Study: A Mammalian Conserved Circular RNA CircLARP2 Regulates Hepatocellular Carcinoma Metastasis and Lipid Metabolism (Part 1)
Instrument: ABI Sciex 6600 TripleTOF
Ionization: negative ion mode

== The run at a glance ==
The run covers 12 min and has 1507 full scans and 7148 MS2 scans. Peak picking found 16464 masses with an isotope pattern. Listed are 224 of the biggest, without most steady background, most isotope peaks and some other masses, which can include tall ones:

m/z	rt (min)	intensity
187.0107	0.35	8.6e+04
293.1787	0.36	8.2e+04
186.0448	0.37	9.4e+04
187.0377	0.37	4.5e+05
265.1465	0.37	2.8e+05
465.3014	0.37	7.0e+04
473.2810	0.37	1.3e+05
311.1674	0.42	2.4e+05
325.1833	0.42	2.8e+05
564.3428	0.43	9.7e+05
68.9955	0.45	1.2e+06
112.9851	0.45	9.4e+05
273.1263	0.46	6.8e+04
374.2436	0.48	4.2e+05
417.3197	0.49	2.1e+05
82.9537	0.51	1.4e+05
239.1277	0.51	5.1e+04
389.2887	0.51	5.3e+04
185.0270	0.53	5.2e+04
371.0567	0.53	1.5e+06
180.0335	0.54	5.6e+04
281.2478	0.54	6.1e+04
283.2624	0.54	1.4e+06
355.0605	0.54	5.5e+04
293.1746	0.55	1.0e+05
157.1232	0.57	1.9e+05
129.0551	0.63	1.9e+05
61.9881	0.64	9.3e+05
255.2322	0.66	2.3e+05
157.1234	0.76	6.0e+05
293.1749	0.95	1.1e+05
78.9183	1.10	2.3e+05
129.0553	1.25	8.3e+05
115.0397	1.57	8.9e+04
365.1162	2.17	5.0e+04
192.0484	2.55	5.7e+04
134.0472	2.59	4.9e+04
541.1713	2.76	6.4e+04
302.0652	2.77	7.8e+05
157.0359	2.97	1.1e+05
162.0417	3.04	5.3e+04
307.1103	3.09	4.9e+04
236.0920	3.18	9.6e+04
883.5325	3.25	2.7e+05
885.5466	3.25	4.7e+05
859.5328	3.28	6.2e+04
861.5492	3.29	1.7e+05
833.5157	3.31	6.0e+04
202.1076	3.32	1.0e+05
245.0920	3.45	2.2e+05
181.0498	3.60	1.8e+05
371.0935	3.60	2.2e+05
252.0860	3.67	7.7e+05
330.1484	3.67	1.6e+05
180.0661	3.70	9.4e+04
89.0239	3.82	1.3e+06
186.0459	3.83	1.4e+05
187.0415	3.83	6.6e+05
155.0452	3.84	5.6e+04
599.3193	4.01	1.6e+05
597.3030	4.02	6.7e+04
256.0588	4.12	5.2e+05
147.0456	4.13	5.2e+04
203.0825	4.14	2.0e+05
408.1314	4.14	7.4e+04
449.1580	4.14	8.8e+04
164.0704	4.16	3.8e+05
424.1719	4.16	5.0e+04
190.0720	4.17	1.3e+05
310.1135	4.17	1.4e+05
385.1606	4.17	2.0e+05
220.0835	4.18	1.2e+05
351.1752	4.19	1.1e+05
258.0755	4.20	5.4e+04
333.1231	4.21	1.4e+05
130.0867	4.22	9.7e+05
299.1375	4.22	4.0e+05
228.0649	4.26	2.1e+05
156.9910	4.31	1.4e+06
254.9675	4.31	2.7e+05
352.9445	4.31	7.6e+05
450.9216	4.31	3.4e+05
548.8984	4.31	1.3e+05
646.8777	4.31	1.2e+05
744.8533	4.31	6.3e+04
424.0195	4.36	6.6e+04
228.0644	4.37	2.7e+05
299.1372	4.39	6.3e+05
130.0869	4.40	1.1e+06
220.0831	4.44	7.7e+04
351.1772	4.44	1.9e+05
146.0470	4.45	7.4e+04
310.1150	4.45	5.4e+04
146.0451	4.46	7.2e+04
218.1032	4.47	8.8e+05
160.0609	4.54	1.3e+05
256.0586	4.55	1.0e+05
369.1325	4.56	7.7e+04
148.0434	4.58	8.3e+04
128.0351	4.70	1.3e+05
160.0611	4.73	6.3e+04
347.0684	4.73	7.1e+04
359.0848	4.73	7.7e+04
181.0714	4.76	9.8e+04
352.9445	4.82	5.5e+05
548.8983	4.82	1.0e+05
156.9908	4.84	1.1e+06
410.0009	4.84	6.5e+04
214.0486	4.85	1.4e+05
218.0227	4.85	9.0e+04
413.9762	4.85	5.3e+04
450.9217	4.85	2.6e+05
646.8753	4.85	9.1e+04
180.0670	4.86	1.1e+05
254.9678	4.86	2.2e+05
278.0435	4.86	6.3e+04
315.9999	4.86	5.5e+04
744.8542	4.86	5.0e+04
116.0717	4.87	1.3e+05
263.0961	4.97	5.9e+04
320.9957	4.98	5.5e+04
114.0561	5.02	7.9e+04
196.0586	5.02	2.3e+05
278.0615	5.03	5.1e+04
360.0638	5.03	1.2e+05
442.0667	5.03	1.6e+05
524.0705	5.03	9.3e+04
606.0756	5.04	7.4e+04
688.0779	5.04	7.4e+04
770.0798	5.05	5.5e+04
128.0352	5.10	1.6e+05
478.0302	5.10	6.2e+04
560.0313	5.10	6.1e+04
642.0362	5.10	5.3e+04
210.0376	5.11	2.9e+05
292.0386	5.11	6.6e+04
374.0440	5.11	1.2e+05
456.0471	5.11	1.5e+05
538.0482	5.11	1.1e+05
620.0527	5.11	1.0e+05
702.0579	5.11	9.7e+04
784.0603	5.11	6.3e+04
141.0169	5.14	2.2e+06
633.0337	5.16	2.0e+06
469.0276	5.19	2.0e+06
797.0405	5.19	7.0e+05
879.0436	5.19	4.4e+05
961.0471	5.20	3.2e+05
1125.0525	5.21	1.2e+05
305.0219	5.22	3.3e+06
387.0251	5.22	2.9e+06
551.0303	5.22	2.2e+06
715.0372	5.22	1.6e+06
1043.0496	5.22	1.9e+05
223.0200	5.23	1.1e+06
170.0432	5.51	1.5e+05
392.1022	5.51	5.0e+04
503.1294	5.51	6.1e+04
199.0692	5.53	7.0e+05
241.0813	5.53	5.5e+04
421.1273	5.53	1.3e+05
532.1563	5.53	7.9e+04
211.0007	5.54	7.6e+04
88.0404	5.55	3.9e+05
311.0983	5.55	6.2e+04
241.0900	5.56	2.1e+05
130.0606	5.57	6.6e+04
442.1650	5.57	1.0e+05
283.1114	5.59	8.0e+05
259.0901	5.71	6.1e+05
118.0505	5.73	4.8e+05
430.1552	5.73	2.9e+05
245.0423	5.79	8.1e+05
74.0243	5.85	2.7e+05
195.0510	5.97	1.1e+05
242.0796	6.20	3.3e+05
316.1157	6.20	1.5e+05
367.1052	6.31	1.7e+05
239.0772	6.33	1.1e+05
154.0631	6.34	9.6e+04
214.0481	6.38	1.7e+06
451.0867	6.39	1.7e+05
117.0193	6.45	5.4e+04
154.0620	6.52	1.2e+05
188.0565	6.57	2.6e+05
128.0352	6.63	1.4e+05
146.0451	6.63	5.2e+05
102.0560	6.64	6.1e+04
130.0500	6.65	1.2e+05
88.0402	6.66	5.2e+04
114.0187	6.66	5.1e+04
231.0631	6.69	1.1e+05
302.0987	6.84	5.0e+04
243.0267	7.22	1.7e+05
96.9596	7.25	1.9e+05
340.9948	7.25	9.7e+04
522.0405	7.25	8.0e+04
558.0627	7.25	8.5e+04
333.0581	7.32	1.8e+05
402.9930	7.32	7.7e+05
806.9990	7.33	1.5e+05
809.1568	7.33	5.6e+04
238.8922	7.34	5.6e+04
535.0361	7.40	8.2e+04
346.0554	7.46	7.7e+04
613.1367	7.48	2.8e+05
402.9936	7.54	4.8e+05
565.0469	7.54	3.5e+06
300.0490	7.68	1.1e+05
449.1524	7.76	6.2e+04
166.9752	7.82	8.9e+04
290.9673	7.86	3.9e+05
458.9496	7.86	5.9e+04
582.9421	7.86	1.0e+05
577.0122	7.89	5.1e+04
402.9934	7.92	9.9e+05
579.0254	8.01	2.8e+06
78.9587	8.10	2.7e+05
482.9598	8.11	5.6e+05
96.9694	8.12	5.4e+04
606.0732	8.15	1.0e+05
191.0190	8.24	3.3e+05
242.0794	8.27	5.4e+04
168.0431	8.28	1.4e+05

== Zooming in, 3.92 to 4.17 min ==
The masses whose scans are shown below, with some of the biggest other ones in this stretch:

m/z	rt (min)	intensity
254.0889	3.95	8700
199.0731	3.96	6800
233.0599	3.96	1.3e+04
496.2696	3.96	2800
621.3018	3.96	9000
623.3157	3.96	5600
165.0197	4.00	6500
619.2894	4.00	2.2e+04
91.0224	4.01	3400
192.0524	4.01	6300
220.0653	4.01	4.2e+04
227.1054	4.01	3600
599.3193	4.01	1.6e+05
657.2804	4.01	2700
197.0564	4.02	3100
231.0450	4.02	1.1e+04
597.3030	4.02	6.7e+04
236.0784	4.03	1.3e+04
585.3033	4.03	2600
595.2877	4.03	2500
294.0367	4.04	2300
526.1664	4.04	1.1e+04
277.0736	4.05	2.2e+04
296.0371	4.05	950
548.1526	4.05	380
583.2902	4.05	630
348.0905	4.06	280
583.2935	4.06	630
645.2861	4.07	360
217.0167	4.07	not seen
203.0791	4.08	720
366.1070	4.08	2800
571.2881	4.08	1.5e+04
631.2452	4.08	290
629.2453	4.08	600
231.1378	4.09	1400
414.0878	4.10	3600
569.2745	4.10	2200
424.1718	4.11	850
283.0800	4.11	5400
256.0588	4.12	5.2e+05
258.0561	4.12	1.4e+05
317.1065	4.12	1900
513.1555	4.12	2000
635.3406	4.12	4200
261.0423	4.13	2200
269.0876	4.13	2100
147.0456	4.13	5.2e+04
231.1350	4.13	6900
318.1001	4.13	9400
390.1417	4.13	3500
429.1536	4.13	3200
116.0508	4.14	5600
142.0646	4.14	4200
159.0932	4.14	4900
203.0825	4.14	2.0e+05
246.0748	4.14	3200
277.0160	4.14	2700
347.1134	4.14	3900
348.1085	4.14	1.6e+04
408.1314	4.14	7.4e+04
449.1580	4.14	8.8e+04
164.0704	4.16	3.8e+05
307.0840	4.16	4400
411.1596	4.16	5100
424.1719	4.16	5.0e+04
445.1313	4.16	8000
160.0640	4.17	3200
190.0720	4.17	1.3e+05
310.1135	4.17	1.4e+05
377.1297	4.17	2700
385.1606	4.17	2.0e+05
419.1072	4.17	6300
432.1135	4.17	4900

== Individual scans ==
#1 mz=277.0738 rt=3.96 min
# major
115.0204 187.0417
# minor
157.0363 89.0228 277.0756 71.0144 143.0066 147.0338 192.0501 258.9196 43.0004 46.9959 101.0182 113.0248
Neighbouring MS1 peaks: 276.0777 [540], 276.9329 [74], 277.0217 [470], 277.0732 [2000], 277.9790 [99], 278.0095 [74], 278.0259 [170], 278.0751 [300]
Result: Neutral losses: C6H10O5 to 115.0204. Small ions: 89.0228 C3H5O3-, 71.0144 C3H3O2-. Commonly read as 89.0228 (lactate), though other structures fit.

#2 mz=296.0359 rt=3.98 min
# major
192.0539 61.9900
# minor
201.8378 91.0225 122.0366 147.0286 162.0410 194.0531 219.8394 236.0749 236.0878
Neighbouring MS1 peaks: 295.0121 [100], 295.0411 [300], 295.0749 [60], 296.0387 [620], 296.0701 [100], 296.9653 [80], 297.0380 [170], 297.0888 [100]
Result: Formula candidates: C11H10N3O5S-, score 0.11.

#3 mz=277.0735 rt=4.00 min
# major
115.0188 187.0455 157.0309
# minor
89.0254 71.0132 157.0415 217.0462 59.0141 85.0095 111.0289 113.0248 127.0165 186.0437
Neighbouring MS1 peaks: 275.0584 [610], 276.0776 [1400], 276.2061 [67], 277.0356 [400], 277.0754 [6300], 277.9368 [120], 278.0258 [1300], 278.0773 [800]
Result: Neutral losses: C6H10O5 to 115.0188. Small ions: 71.0132 C3H3O2-.

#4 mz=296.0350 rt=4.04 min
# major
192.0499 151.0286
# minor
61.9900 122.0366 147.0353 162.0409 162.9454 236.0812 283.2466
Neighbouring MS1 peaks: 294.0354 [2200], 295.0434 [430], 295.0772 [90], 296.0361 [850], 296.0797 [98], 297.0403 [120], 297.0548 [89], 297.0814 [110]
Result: Formula candidates: C11H10N3O5S-, score 0.51. The first would be C11H11N3O5S as [M-H]-. Under C11H10N3O5S-: fragment formulas: 192.0499 C10H10NOS-, 122.0366 C5H4N3O-.

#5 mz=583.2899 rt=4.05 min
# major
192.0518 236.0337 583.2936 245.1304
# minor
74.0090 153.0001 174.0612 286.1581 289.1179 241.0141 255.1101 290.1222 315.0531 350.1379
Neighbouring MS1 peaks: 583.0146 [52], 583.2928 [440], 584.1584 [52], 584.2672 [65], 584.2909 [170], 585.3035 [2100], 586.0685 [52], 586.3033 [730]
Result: Ion formula C26H48O12P-; adduct and structure open. This scan alone may not settle the call.
Assigned peaks:
245.1304 = C12H22O3P-
255.1101 = C9H19O8-
583.2936 = precursor

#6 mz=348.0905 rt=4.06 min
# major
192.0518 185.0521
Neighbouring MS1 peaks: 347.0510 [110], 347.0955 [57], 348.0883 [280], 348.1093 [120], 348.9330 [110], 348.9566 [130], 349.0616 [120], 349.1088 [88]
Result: Ion formula probably C11H19NNaO10-. Another ion of the same compound would help confirm this. The spectrum may be mixed.
Assigned peaks:
192.0518 = C6H10NO6-

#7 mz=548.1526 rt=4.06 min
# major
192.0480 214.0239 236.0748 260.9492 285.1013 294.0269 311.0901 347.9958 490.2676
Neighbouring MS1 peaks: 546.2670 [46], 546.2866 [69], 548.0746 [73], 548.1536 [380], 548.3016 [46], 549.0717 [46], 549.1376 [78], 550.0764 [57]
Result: C26H27N3NaO7S-; most likely C26H29N3O7S as [M+Na-2H]-. No structure assigned. Another ion of the same compound would help confirm this.

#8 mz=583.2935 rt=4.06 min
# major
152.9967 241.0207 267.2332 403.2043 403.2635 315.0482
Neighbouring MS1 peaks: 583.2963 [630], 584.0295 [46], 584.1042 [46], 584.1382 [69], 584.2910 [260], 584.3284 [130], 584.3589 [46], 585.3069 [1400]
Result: Probably LPI 17:1, C26H49O12P, as [M-H]-. This scan alone may not settle the call.
Assigned peaks:
152.9967 = C3H6O5P-
267.2332 = C17H31O2-
403.2043 = C23H32O4P-
403.2635 = C21H40O5P-

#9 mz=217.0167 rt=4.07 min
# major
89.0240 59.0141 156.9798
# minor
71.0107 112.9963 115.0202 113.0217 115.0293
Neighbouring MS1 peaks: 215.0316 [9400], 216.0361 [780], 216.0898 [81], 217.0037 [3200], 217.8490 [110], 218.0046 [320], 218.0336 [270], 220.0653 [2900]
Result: Small ions: 89.0240 C3H5O3-, 59.0141 C2H3O2-. Commonly read as 89.0240 (lactate), though other structures fit.

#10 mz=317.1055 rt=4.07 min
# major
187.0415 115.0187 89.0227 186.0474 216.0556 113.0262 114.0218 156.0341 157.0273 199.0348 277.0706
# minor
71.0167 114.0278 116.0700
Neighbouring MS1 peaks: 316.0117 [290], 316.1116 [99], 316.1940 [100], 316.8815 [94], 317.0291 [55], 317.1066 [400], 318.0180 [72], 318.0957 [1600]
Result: Small ions: 116.0700 C5H10NO2-, 89.0227 C3H5O3-. Commonly read as 89.0227 (lactate), though other structures fit. The spectrum may be mixed.

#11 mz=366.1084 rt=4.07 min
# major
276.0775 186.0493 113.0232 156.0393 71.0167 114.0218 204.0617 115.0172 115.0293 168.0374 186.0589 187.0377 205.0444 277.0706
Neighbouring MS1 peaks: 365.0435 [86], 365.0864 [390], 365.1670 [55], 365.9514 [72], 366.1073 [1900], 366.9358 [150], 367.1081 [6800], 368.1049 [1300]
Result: No confident match or formula.

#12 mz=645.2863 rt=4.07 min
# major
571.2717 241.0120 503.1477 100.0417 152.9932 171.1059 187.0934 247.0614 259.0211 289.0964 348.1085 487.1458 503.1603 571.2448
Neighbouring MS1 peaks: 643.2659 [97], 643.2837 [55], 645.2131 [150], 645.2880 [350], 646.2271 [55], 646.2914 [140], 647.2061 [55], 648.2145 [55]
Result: Small ions: 100.0417 C4H6NO2-. The spectrum may be mixed.

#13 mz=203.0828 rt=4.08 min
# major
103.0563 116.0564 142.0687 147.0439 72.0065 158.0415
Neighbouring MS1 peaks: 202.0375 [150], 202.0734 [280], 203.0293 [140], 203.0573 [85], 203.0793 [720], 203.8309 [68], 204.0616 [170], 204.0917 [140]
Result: Ion formula C11H11N2O2-; adduct and structure open. This scan alone may not settle the call. Some main peaks are unassigned, so the spectrum may be mixed.

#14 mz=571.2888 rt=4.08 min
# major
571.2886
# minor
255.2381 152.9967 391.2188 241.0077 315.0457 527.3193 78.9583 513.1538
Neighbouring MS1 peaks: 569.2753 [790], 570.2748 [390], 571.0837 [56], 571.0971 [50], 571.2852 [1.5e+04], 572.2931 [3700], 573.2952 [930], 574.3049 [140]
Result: Ion formula C25H48O12P-; adduct and structure open. Likely class: Glycerophospholipids.
Assigned peaks:
78.9583 = O3P-
152.9967 = C3H6O5P-
315.0457 = C9H16O10P-
571.2886 = precursor

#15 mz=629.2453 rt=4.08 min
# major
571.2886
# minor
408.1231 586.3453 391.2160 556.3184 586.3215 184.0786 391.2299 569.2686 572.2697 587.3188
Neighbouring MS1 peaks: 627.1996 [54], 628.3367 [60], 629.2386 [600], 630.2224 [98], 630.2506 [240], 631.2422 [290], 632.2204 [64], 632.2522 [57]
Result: Ion formula probably C27H47ClO12P-. Another ion of the same compound would help confirm this. Some main peaks are unassigned, so the spectrum may be mixed.

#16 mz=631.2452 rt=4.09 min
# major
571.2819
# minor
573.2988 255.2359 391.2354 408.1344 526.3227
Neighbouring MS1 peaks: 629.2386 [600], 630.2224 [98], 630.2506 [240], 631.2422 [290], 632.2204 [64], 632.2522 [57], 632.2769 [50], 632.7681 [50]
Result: Formula candidates: C36H37F2N2O4S-, score 0.31; C39H36FN2O3S-, score 0.24.

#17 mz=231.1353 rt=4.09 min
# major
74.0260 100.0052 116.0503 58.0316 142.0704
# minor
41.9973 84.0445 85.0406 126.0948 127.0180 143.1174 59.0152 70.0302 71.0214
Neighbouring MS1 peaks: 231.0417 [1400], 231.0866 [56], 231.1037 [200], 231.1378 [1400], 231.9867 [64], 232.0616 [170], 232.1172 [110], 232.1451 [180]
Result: Ion formula probably C10H19N2O4-. This scan alone may not settle the call. The spectrum may be mixed.
Assigned peaks:
41.9973 = CNO-
59.0152 = C2H3O2-
70.0302 = C3H4NO-
74.0260 = C2H4NO2-
84.0445 = C4H6NO-
85.0406 = C3H5N2O-
100.0052 = C3H2NO3-
116.0503 = C8H6N-
143.1174 = C7H15N2O-

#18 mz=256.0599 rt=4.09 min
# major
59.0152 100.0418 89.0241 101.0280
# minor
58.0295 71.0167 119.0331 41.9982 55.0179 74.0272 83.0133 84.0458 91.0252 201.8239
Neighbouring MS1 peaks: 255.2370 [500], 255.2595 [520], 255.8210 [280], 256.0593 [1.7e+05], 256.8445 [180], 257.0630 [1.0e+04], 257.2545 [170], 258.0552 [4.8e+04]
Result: C8H15ClNO6-; most likely C8H15NO6 as [M+Cl]-. No structure assigned. Likely class: Organooxygen compounds.
Assigned peaks:
41.9982 = CNO-
55.0179 = C3H3O-
58.0295 = C2H4NO-
59.0152 = C2H3O2-
83.0133 = C4H3O2-
84.0458 = C4H6NO-
89.0241 = C3H5O3-
100.0418 = C4H6NO2-
119.0331 = C4H7O4-

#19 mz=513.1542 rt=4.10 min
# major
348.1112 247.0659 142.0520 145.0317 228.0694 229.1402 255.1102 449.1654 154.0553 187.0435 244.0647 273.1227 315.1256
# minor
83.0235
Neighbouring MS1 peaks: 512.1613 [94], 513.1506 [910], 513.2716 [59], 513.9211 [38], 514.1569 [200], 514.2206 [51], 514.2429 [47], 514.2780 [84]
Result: Small ions: 83.0235 C3H3N2O-. Formula candidates: C22H29N2O10S-, score 0.12.

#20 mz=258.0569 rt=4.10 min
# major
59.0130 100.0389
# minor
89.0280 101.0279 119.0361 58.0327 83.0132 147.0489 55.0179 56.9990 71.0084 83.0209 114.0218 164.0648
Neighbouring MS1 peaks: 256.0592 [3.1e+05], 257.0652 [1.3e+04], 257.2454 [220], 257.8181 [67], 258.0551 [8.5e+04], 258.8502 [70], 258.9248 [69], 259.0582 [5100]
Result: Ion formula probably C8H15ClNO6-. What was isolated is the M+2 isotope of that ion.

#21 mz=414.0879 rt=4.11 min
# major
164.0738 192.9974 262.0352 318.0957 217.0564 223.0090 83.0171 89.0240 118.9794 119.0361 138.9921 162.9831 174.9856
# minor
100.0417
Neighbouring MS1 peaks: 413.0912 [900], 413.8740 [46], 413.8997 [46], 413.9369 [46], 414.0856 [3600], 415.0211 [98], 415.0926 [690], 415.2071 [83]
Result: Small ions: 100.0417 C4H6NO2-, 89.0240 C3H5O3-. Commonly read as 89.0240 (lactate), though other structures fit.

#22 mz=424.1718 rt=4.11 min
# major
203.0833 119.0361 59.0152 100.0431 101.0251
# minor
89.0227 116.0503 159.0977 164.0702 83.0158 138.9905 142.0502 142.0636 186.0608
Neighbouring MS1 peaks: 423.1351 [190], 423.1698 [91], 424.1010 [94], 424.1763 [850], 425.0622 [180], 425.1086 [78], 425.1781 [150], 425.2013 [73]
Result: Ion formula probably C19H26N3O8-.
Assigned peaks:
59.0152 = C2H3O2-
101.0251 = C4H5O3-
116.0503 = C8H6N-
119.0361 = C4H7O4-
142.0502 = C6H8NO3-
164.0702 = C9H10NO2-
186.0608 = C4H12NO7-
203.0833 = C11H11N2O2-

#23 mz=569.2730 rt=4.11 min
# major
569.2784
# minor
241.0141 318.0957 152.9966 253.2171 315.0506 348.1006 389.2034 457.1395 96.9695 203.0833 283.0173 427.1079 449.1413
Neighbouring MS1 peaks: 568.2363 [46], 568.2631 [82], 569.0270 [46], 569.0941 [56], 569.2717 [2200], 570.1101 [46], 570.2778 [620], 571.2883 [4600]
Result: [M-H]- of LPI 16:1, C25H47O12P (rule-based lipid annotation). Double-bond position and branching are not determined.
Assigned peaks:
96.9695 = H2O4P-
152.9966 = C3H6O5P-
203.0833 = C9H16O3P-
253.2171 = C16H29O2-
283.0173 = C15H8O4P-
315.0506 = C9H16O10P-
569.2784 = precursor

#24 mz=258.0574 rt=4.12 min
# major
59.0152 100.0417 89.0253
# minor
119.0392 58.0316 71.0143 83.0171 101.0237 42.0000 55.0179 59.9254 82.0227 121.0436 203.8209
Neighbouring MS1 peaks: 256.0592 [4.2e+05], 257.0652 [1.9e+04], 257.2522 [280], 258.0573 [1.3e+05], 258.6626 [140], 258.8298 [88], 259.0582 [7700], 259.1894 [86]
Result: Small ions: 100.0417 C4H6NO2-, 71.0143 C3H3O2-, 59.0152 C2H3O2-, 55.0179 C3H3O-.

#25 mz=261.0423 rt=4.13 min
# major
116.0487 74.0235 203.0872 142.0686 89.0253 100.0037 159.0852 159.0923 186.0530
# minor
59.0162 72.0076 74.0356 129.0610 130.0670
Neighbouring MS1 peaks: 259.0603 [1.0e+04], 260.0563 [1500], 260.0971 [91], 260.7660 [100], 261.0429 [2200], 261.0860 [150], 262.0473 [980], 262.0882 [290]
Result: Unassigned. The spectrum may be mixed.

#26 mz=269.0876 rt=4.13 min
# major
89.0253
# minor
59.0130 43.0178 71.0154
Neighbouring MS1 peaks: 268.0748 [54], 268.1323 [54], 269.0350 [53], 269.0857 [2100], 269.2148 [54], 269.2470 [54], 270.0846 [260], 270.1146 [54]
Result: Ion formula C9H17O9-; adduct and structure open.
Assigned peaks:
43.0178 = C2H3O-
59.0130 = C2H3O2-
71.0154 = C3H3O2-
89.0253 = C3H5O3-

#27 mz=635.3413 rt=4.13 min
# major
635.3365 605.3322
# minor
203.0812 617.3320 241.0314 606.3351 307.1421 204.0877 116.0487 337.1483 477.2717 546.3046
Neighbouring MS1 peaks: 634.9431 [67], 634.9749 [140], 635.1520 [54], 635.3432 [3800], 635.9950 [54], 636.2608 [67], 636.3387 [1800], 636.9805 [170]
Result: Neutral losses: H2O to 617.3320, CH2O to 605.3322. Formula candidates: C36H45F2N4O4-, score 0.79. The first would be C36H46F2N4O4 as [M-H]-. Under C36H45F2N4O4-: fragment formulas: 617.3320 C36H43F2N4O3-, 605.3322 C35H43F2N4O3-, 203.0812 C11H11N2O2-.

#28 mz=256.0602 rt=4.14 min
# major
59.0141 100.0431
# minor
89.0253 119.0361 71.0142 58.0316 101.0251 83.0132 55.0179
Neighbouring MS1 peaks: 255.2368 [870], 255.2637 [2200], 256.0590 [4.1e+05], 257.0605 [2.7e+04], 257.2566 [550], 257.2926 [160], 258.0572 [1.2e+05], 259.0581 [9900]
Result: C8H15ClNO6-; most likely C8H15NO6 as [M+Cl]-. No structure assigned. Likely class: Organooxygen compounds.
Assigned peaks:
59.0141 = C2H3O2-
71.0142 = C3H3O2-
83.0132 = C4H3O2-
89.0253 = C3H5O3-
101.0251 = C4H5O3-
119.0361 = C4H7O4-

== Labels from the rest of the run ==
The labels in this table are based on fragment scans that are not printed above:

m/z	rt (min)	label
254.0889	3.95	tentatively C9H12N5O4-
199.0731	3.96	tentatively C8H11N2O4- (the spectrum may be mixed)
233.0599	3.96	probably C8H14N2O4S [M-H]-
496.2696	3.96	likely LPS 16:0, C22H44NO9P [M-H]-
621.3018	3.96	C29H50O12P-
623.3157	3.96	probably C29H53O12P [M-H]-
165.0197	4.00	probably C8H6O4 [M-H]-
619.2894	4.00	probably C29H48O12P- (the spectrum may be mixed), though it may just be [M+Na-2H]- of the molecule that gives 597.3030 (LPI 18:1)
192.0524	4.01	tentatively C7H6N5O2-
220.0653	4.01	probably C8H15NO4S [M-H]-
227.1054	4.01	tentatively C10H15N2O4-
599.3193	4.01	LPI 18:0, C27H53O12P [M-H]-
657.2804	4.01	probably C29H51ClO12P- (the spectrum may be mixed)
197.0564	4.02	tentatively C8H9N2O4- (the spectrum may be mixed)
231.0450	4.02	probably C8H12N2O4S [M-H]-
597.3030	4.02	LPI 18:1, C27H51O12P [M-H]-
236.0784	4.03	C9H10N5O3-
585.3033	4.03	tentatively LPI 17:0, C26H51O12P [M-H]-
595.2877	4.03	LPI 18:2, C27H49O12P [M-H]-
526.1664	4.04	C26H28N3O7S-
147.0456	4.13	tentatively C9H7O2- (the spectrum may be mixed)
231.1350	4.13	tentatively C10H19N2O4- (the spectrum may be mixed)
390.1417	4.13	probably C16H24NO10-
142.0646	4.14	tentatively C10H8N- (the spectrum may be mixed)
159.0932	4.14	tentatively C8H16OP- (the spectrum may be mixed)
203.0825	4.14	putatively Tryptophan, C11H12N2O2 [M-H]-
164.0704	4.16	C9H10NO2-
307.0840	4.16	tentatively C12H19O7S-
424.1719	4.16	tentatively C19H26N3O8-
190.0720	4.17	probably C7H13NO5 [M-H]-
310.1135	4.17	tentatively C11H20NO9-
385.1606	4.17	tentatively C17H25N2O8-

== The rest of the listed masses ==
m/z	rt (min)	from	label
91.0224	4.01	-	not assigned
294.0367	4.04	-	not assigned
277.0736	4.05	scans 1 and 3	not assigned
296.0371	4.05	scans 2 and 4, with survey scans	probably an isotope peak of 294.0367
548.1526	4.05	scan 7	probably C26H29N3O7S [M+Na-2H]-
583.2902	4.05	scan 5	probably C26H48O12P-
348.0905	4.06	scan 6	tentatively C11H19NNaO10- (the spectrum may be mixed)
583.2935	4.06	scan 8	likely LPI 17:1, C26H49O12P [M-H]-, often an added standard
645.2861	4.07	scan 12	not assigned
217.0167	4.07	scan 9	not assigned
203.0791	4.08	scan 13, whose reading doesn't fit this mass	not assigned
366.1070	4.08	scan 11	not assigned
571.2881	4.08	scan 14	C25H48O12P-
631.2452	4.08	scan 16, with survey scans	probably an isotope peak of 629.2456
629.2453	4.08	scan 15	tentatively C27H47ClO12P- (the spectrum may be mixed)
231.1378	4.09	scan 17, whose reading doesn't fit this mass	not assigned
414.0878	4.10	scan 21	not assigned
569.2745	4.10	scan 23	LPI 16:1, C25H47O12P [M-H]-
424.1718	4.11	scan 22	tentatively C19H26N3O8-
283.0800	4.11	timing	probably [M+NO3]- of the molecule that gives 256.0588 (C8H15NO6)
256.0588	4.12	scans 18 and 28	probably C8H15NO6 [M+Cl]-
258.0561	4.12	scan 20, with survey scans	probably an isotope peak of 256.0588
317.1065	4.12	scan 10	not assigned
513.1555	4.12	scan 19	not assigned
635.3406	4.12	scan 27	not assigned
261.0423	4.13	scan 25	not assigned
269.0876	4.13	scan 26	C9H17O9-
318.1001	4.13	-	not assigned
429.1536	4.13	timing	probably [2M+Na-2H]- of the molecule that gives 203.0825 (putatively Tryptophan)
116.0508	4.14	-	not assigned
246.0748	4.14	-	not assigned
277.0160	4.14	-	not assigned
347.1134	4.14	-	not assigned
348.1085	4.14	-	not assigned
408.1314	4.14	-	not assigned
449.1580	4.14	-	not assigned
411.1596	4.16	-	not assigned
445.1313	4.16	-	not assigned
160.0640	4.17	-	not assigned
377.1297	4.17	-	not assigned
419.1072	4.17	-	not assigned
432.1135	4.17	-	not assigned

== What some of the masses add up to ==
- At 4.12 min, 2 masses probably come from one molecule, C8H15NO6: 256.0588 [M+Cl]- and 283.0800 [M+NO3]-.
- At 4.14 min, 2 masses probably come from one molecule, putatively Tryptophan (C11H12N2O2): 203.0825 [M-H]- and 429.1536 [2M+Na-2H]-.